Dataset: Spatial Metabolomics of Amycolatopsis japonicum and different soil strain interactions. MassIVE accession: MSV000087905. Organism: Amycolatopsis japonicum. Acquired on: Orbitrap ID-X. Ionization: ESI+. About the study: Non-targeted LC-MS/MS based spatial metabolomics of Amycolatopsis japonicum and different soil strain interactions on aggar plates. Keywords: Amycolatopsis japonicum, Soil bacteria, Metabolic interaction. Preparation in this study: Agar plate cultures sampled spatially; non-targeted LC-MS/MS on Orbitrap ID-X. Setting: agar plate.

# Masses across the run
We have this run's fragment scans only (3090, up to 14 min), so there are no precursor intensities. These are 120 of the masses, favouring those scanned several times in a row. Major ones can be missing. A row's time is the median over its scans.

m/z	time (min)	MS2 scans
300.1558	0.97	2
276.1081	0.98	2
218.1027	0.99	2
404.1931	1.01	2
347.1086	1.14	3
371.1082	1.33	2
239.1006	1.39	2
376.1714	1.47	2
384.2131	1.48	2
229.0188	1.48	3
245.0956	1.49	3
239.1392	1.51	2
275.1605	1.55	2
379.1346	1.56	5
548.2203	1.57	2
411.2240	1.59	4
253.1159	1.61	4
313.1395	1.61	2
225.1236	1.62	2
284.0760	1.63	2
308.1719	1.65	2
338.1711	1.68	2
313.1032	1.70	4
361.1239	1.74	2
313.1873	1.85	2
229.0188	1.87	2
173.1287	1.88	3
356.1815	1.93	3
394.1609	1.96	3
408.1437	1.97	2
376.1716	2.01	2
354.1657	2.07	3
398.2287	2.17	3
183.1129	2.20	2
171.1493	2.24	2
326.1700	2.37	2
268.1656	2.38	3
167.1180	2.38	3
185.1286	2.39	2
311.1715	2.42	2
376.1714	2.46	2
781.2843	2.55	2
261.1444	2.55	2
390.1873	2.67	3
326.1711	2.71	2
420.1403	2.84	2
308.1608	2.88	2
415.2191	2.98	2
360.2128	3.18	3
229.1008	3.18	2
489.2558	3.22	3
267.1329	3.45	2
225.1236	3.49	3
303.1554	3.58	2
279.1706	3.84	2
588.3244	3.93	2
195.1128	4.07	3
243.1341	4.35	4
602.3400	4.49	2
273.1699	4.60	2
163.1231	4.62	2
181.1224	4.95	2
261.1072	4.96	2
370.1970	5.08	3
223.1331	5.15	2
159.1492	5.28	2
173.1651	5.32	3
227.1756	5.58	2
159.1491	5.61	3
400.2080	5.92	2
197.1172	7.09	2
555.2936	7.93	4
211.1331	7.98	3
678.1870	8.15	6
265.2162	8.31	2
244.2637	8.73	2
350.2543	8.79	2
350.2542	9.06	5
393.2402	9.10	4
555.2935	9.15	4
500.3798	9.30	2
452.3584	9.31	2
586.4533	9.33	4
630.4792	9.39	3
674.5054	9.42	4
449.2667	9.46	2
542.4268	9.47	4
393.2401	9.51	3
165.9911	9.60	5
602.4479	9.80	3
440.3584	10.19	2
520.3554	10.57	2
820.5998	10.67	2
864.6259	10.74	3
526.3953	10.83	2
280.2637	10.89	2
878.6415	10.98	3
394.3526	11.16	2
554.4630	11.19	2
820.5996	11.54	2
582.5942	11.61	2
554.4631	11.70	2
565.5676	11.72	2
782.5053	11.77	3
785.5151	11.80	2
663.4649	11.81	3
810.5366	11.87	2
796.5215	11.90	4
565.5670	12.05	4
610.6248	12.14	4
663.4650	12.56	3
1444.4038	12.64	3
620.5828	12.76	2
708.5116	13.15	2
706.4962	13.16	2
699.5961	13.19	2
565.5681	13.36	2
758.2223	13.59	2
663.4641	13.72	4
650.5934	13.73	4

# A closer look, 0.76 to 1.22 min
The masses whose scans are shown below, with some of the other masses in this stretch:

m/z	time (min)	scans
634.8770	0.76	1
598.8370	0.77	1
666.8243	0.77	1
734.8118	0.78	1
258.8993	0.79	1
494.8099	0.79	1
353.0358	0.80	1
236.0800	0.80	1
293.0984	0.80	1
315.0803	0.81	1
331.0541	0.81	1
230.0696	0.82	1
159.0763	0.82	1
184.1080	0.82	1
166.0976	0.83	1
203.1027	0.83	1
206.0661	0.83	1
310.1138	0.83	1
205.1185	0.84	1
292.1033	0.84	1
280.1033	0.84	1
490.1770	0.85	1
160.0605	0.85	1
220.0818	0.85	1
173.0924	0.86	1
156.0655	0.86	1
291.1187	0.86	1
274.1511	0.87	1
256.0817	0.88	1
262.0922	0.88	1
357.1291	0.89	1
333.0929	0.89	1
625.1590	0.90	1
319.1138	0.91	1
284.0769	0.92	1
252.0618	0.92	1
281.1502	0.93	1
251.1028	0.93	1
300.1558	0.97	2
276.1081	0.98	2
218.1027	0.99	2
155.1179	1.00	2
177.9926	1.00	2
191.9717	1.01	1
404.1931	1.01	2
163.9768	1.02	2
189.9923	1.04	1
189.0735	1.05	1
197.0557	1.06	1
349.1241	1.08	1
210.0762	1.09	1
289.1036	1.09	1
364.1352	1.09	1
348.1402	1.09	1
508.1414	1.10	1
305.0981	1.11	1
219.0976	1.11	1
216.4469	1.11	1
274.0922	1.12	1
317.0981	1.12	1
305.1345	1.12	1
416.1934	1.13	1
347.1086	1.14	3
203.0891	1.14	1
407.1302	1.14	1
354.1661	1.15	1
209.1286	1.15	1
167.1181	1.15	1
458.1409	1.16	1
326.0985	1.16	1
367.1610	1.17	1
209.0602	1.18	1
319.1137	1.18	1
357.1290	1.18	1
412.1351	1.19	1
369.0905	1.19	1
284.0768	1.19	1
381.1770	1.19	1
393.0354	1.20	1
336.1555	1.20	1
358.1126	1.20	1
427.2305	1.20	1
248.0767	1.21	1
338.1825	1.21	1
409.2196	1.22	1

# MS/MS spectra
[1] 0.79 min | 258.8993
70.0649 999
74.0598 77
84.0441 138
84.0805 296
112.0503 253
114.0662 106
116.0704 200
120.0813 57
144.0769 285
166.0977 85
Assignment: No confident formula. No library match.

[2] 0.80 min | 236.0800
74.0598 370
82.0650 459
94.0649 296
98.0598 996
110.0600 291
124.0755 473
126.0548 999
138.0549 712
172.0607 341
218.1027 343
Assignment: Small ions: 126.0548 C6H8NO2+, 124.0755 C7H10NO+, 98.0598 C5H8NO+, 82.0650 C5H8N+, 74.0598 C3H8NO+. No confident formula. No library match.

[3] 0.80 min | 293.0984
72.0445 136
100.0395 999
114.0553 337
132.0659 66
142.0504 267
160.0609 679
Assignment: Neutral formula C10H16N2O8 ([M+H]+); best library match EDDS, SMILES O=C(O)CC(NCCNC(CC(=O)O)C(=O)O)C(=O)O. Stereochemistry is not determined.

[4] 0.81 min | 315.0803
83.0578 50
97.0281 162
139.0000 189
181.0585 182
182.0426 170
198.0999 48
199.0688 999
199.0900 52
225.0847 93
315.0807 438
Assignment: Comes out with scan 3, and the two masses fit one molecule, C10H16N2O8, as [M+H]+ there and [M+Na]+ here. Fragments: 225.0847 C8H14N2NaO4+, 199.0688 C6H12N2NaO4+, 182.0426 C6H9NNaO4+, 181.0585 C6H10N2NaO3+, 139.0000 C4H4NaO4+, 97.0281 C5H5O2+. [M+Na]+ of C10H16N2O8, probably EDDS, O=C(O)CC(NCCNC(CC(=O)O)C(=O)O)C(=O)O. (p = 0.80). Likely class: Carboxylic acids and derivatives.
Structure candidates for C10H16N2O8 [M+Na]+, most likely first:
- 0.80 EDDS, O=C(O)CC(NCCNC(CC(=O)O)C(=O)O)C(=O)O
- 0.04 C=C(OO)C(NCCNC(CC(=O)O)C(=O)O)C(=O)O
- 0.03 CC(NC(CC(=O)O)C(=O)O)NC(CC(=O)O)C(=O)O
- 0.13 something else

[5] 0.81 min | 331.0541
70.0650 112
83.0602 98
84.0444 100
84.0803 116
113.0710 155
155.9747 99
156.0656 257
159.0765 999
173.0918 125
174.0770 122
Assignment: Comes out with scan 3, and the two masses fit one molecule, C10H16N2O8, as [M+H]+ there and [M+K]+ here. That would make the ion C10H16KN2O8+.

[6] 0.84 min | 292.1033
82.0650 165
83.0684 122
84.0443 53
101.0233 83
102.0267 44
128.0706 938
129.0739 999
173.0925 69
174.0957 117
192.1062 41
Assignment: Ion formula C11H18NO8+; adduct and structure open. A better scan would help confirm this.

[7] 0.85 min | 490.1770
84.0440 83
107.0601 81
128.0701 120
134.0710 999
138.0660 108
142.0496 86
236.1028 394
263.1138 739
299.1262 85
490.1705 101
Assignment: Small ions: 142.0496 C6H8NO3+, 138.0660 C6H8N3O+, 134.0710 C7H8N3+, 128.0701 C6H10NO2+, 84.0440 C4H6NO+. No confident formula. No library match.

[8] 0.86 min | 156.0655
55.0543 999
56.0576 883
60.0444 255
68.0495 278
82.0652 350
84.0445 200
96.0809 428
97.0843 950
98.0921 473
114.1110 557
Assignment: Precursor loses C2H2O3 to 82.0652. Ion formula C7H10NO3+; adduct and structure open. Possibly formed in the source. Much of the strong signal is not assigned to this ion.

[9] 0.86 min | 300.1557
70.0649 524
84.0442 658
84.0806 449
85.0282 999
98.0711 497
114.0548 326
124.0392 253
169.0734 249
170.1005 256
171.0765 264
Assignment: Best ion formula, uncertain: C13H22N3O5+. This ion alone may not settle the call. (p = 0.74)

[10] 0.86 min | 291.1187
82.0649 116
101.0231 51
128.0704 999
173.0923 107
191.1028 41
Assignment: Tentatively N-succinyl-LL-2,6-diaminopimelic acid, NC(CCCC(NC(=O)CCC(=O)O)C(=O)O)C(=O)O (C11H18N2O7, [M+H]+). (p = 0.68). Likely class: Carboxylic acids and derivatives.
Structure candidates for C11H18N2O7 [M+H]+, most likely first:
- 0.68 N-succinyl-LL-2,6-diaminopimelic acid, NC(CCCC(NC(=O)CCC(=O)O)C(=O)O)C(=O)O
- 0.32 something else

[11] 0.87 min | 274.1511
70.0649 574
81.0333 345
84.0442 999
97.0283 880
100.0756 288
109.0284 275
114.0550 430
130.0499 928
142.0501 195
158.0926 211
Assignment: Small ions: 114.0550 C5H8NO2+, 97.0283 C5H5O2+, 84.0442 C4H6NO+, 81.0333 C5H5O+, 70.0649 C4H8N+. Possible markers: 84.0442 (glutamate or glutamine fragment), 70.0649 (proline immonium). No confident formula. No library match.

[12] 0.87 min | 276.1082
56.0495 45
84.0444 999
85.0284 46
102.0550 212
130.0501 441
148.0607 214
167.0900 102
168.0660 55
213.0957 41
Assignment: Ion formula C11H18NO7+; adduct and structure open. (p = 0.99) Likely class: Carboxylic acids and derivatives.

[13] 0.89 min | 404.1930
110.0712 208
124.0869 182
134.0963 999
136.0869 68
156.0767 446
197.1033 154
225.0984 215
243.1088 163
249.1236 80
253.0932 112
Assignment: Fragment formulas: 243.1088 C9H15N4O4+, 225.0984 C9H13N4O3+, 156.0767 C6H10N3O2+, 134.0963 C9H12N+, 124.0869 C6H10N3+, 110.0712 C5H8N3+. [M+H]+ of C19H25N5O5; a weak lead is CNC(Cc1ccccc1)C(=O)NC(CNC(Cc1c[nH]cn1)C(=O)O)C(=O)O or something close to it. (p = 0.68) Likely class: Carboxylic acids and derivatives.

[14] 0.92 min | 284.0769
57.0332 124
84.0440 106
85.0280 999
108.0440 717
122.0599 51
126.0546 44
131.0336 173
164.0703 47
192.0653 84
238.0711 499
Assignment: Ion formula C12H14NO7+; adduct and structure open. (p = 0.99)

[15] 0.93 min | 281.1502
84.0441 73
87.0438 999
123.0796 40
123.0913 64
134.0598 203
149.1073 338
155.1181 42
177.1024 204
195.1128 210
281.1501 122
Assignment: Precursor loses C5H8O4 to 149.1073. Formula candidates: C14H21N2O4+ 0.77. Top candidate: [M+H]+ of C14H20N2O4. Under C14H21N2O4+: fragment formulas: 149.1073 C9H13N2+, 87.0438 C4H7O2+. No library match.

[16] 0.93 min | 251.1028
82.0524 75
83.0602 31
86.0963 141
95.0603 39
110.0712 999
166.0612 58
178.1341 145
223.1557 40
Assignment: Best ion formula, uncertain: C12H15N2O4+. This ion alone may not settle the call.

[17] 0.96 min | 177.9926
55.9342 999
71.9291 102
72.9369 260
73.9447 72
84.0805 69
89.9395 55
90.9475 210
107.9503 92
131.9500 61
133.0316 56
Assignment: Likely inorganic or metal-containing ion. (p = 0.80)

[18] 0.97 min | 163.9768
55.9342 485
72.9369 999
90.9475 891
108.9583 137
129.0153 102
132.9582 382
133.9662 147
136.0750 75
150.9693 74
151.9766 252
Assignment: Likely inorganic or metal-containing ion. (p = 0.80)

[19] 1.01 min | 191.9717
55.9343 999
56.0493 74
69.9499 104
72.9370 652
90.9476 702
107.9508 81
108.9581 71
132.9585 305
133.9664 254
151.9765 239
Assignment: Likely inorganic or metal-containing ion. (p = 0.80)

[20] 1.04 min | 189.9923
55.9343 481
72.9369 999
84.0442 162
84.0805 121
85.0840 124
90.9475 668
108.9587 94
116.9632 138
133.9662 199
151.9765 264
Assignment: Likely inorganic or metal-containing ion. (p = 0.80)

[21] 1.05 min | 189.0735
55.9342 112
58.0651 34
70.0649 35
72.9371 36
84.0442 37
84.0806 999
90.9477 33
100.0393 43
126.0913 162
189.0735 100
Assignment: Small ions: 84.0806 C5H10N+. Possible markers: 84.0806 (lysine or pipecolate immonium). No confident formula. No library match.

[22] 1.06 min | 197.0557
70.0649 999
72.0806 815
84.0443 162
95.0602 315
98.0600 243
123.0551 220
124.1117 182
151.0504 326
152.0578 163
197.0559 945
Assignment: Precursor loses CH2O2 to 151.0504, C2H2O3 to 123.0551. Ion formula C8H9N2O4+; adduct and structure open. A better scan would help confirm this.

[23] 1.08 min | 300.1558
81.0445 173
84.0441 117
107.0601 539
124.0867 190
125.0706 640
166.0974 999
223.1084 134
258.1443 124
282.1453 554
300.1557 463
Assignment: Ion formula C13H22N3O5+; adduct and structure open. (p = 0.94)

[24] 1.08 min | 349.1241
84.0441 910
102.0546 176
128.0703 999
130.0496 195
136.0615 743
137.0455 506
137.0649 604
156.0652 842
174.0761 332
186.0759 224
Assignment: Likely formula C13H20N2O9 ([M+H]+, ion C13H21N2O9+). (p = 0.85) Likely class: Carboxylic acids and derivatives.

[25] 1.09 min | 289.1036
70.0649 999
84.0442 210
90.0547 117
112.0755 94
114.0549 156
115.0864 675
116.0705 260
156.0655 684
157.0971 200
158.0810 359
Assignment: Best ion formula, uncertain: C11H17N2O7+. This ion alone may not settle the call. (p = 0.54)

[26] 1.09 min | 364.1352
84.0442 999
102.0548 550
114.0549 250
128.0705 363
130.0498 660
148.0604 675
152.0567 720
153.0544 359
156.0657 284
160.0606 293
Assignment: Best ion formula, uncertain: C13H22N3O9+. (p = 0.66).
Structure candidates for C13H21N3O9 [M+H]+, most likely first:
- 0.08 Ser-Glu-Glu, NC(CO)C(=O)NC(CCC(=O)O)C(=O)NC(CCC(=O)O)C(=O)O
- 0.07 Asp-Thr-Glu, CC(O)C(NC(=O)C(N)CC(=O)O)C(=O)NC(CCC(=O)O)C(=O)O
- 0.05 Thr-Asp-Glu, CC(O)C(N)C(=O)NC(CC(=O)O)C(=O)NC(CCC(=O)O)C(=O)O
- 0.04 CC(O)C(NC(=O)C(CO)NC=O)C(=O)NC(CCC(=O)O)C(=O)O (in silico)
- 0.76 something else

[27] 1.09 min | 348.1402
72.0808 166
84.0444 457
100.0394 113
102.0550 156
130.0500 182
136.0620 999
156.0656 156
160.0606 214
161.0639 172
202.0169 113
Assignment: Best ion formula, uncertain: C13H22N3O8+. (p = 0.58).
Structure candidates for C13H21N3O8 [M+H]+, most likely first:
- 0.14 CC(NC(=O)CCC(NC(=O)CCC(N)C(=O)O)C(=O)O)C(=O)O
- 0.06 CC(NC(=O)CCC(N)C(=O)O)C(=O)NC(CCC(=O)O)C(=O)O (in silico)
- 0.80 something else

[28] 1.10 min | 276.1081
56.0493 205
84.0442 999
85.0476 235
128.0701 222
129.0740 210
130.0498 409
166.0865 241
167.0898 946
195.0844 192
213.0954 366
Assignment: Precursor loses C6H10O4 to 130.0498. Likely formula C11H17NO7 ([M+H]+, ion C11H18NO7+). (p = 0.81). Likely class: Carboxylic acids and derivatives.
Structure candidates for C11H17NO7 [M+H]+, most likely first:
- 0.06 2-[[(4R)-4-carboxypentanoyl]amino]pentanedioic acid, CC(CCC(=O)NC(CCC(=O)O)C(=O)O)C(=O)O
- 0.05 2-(5-carboxypentanoylamino)pentanedioic acid, O=C(O)CCCCC(=O)NC(CCC(=O)O)C(=O)O (in silico)
- 0.89 something else

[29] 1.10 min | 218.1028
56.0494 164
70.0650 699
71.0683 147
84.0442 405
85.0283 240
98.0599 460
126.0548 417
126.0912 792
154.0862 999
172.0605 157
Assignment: Assigned product ions: 154.0862 C8H12NO2+, 126.0912 C7H12NO+, 126.0548 C6H8NO2+, 98.0599 C5H8NO+, 84.0442 C4H6NO+, 70.0650 C4H8N+. Likely formula C9H15NO5 ([M+H]+, ion C9H16NO5+). (p = 0.99). Likely class: Carboxylic acids and derivatives.
Structure candidates for C9H15NO5 [M+H]+, most likely first:
- 0.27 2-morpholin-4-ylpentanedioic acid, O=C(O)CCC(C(=O)O)N1CCOCC1
- 0.73 something else

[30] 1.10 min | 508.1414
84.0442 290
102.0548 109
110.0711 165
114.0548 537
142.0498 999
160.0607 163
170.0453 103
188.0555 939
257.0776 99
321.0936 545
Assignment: Small ions: 160.0607 C6H10NO4+, 142.0498 C6H8NO3+, 114.0548 C5H8NO2+, 110.0711 C5H8N3+, 84.0442 C4H6NO+. Possible markers: 110.0711 (histidine immonium), 84.0442 (glutamate or glutamine fragment). No confident formula. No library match.

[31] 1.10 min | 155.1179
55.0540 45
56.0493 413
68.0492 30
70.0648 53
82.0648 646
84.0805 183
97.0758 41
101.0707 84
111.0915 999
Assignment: Ion formula C8H15N2O+; adduct and structure open. (p = 0.99)

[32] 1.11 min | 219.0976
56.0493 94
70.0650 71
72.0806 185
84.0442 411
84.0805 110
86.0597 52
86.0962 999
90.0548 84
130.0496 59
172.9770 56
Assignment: Likely formula C8H14N2O5 ([M+H]+, ion C8H15N2O5+). A better scan would help confirm this. (p = 0.93)

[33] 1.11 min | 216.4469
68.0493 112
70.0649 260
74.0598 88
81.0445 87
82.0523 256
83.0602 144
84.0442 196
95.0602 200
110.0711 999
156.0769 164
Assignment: No confident formula. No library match.

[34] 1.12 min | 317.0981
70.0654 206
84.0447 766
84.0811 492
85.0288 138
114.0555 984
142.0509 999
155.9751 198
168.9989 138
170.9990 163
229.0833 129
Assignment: Peaks explained: 114.0555 C5H8NO2+, 84.0811 C5H10N+, 84.0447 C4H6NO+. Likely formula C12H16N2O8 ([M+H]+, ion C12H17N2O8+). (p = 0.88). Likely class: Carboxylic acids and derivatives.
Structure candidates for C12H16N2O8 [M+H]+, most likely first:
- 0.16 O=C(O)CCC(NC(=O)CN1C(=O)CCC1C(=O)O)C(=O)O (in silico)
- 0.04 O=C(O)CCC(NC(=O)C1CCC(=O)N1CC(=O)O)C(=O)O (in silico)
- 0.80 something else

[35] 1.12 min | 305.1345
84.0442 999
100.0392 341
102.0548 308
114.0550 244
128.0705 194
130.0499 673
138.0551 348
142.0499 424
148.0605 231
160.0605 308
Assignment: Precursor loses C8H13NO5 to 102.0548. Likely formula C12H20N2O7 ([M+H]+, ion C12H21N2O7+). (p = 0.75).
Structure candidates for C12H20N2O7 [M+H]+, most likely first:
- 0.07 CC(C)C(NC(=O)CNC(CCC(=O)O)C(=O)O)C(=O)O
- 0.04 CC(C)C(NCC(=O)NC(CCC(=O)O)C(=O)O)C(=O)O
- 0.89 something else

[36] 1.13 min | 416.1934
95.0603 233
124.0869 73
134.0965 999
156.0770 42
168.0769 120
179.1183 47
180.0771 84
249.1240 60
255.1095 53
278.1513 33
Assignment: Fragments: 249.1240 C13H17N2O3+, 180.0771 C8H10N3O2+, 168.0769 C7H10N3O2+, 134.0965 C9H12N+, 124.0869 C6H10N3+, 95.0603 C5H7N2+. Best ion formula, uncertain: C20H26N5O5+. (p = 0.68)

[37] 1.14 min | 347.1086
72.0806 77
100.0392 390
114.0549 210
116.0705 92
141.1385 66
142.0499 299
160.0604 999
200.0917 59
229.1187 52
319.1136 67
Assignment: Assigned product ions: 160.0604 C6H10NO4+, 142.0499 C6H8NO3+, 116.0705 C5H10NO2+, 114.0549 C5H8NO2+, 100.0392 C4H6NO2+, 72.0806 C4H10N+. Best ion formula, uncertain: C13H19N2O9+. (p = 0.56)

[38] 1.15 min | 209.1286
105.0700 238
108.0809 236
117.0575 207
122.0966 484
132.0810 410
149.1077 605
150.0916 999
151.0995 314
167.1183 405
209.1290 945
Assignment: Ion formula C11H17N2O2+; adduct and structure open. (p = 0.99)

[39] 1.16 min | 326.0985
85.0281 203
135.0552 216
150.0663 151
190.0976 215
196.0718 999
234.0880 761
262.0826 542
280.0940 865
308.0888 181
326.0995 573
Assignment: Precursor loses CH2O2 + H2O to 262.0826, C6H8O6 to 150.0663. Small ions: 85.0281 C4H5O2+. No confident formula. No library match.

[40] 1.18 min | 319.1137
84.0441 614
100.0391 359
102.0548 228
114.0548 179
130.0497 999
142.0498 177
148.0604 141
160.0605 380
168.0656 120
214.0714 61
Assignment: Likely formula C12H18N2O8 ([M+H]+, ion C12H19N2O8+). (p = 0.98).
Structure candidates for C12H18N2O8 [M+H]+, most likely first:
- 0.15 CC(=O)NC(CCC(=O)NC(CCC(=O)O)C(=O)O)C(=O)O (in silico)
- 0.07 CC(=O)NC(CCC(=O)O)C(=O)NC(CCC(=O)O)C(=O)O
- 0.78 something else

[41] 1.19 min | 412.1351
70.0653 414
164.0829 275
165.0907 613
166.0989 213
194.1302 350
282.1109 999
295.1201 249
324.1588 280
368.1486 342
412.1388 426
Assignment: Small ions: 70.0653 C4H8N+. Possible markers: 70.0653 (proline immonium). No confident formula. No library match.

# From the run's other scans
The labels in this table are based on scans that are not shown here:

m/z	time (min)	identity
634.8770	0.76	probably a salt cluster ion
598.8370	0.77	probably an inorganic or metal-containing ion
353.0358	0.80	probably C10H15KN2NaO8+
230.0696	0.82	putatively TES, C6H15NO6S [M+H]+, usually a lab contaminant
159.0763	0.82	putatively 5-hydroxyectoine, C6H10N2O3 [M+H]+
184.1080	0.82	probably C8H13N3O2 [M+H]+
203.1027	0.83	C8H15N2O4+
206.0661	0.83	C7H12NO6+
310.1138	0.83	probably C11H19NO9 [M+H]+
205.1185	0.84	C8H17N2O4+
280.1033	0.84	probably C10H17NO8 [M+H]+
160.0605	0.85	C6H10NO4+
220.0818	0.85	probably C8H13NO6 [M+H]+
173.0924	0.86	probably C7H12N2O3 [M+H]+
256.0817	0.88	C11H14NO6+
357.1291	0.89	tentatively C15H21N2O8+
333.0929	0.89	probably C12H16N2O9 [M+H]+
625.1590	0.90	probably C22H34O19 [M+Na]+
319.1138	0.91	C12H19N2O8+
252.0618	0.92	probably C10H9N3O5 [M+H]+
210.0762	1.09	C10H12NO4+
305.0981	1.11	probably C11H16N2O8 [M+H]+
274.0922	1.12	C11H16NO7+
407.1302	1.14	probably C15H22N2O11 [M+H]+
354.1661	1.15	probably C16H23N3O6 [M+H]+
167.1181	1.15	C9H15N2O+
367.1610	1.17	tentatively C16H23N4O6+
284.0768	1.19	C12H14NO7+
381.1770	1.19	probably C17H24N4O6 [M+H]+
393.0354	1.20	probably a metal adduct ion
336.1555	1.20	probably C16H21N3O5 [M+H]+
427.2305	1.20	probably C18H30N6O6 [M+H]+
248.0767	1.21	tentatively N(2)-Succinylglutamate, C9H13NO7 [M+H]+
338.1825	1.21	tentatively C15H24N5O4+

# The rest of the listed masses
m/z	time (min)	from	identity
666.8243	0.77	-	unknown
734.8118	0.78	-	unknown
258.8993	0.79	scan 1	unknown
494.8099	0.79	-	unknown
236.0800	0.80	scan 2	unknown
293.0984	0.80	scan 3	putatively EDDS, C10H16N2O8 [M+H]+
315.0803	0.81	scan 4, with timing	probably [M+Na]+ of the molecule that gives 293.0984 (putatively EDDS)
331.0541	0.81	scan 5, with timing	probably [M+K]+ of the molecule that gives 293.0984 (putatively EDDS)
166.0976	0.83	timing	probably [M+H-H2O]+ of the molecule that gives 184.1080 (C8H13N3O2)
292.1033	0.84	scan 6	probably C11H18NO8+
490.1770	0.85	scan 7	unknown
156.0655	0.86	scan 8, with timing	probably [M+H-NH3]+ of the molecule that gives 173.0924 (C7H12N2O3)
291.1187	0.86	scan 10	tentatively N-succinyl-LL-2,6-diaminopimelic acid, C11H18N2O7 [M+H]+
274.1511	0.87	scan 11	unknown
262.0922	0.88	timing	probably [M+H-H2O]+ of the molecule that gives 280.1033 (C10H17NO8)
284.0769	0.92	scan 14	C12H14NO7+
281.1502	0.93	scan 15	unknown
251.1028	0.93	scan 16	tentatively C12H15N2O4+
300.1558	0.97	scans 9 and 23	tentatively C13H22N3O5+
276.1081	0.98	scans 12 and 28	probably C11H17NO7 [M+H]+
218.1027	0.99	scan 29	probably C9H15NO5 [M+H]+
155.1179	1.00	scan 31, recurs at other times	C8H15N2O+ (perhaps background, or a peak's tail)
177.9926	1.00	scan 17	probably an inorganic or metal-containing ion
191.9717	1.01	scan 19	probably an inorganic or metal-containing ion
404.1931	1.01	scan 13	tentatively CNC(Cc1ccccc1)C(=O)NC(CNC(Cc1c[nH]cn1)C(=O)O)C(=O)O or an isomer, C19H25N5O5 [M+H]+
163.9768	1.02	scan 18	probably an inorganic or metal-containing ion
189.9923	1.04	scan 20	probably an inorganic or metal-containing ion
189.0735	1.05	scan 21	unknown
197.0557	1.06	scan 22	probably C8H9N2O4+
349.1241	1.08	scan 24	probably C13H20N2O9 [M+H]+
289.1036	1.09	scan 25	tentatively C11H17N2O7+
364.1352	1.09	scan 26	tentatively C13H22N3O9+
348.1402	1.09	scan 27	tentatively C13H22N3O8+
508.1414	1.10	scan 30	unknown
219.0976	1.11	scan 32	probably C8H14N2O5 [M+H]+
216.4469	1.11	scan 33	unknown
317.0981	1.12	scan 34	probably C12H16N2O8 [M+H]+
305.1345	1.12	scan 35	probably C12H20N2O7 [M+H]+
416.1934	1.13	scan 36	tentatively C20H26N5O5+
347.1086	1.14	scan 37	tentatively C13H19N2O9+
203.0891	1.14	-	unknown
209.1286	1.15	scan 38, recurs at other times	C11H17N2O2+ (perhaps background, or a peak's tail)
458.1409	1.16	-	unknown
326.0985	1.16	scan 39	unknown
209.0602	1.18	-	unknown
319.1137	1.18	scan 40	probably C12H18N2O8 [M+H]+
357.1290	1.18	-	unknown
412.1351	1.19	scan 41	unknown
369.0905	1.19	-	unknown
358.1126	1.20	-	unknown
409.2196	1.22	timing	probably [M+H-H2O]+ of the molecule that gives 427.2305 (C18H30N6O6)

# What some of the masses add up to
- At 0.80 min, 3 masses probably come from one molecule, putatively EDDS (C10H16N2O8): 293.0984 [M+H]+, 315.0803 [M+Na]+ and 331.0541 [M+K]+.
- At 0.82 min, 2 masses probably come from one molecule, C8H13N3O2: 184.1080 [M+H]+ and 166.0976 [M+H-H2O]+.
- At 0.84 min, 2 masses probably come from one molecule, C10H17NO8: 280.1033 [M+H]+ and 262.0922 [M+H-H2O]+.
- At 0.86 min, 2 masses probably come from one molecule, C7H12N2O3: 173.0924 [M+H]+ and 156.0655 [M+H-NH3]+.
- At 1.20 min, 2 masses probably come from one molecule, C18H30N6O6: 427.2305 [M+H]+ and 409.2196 [M+H-H2O]+.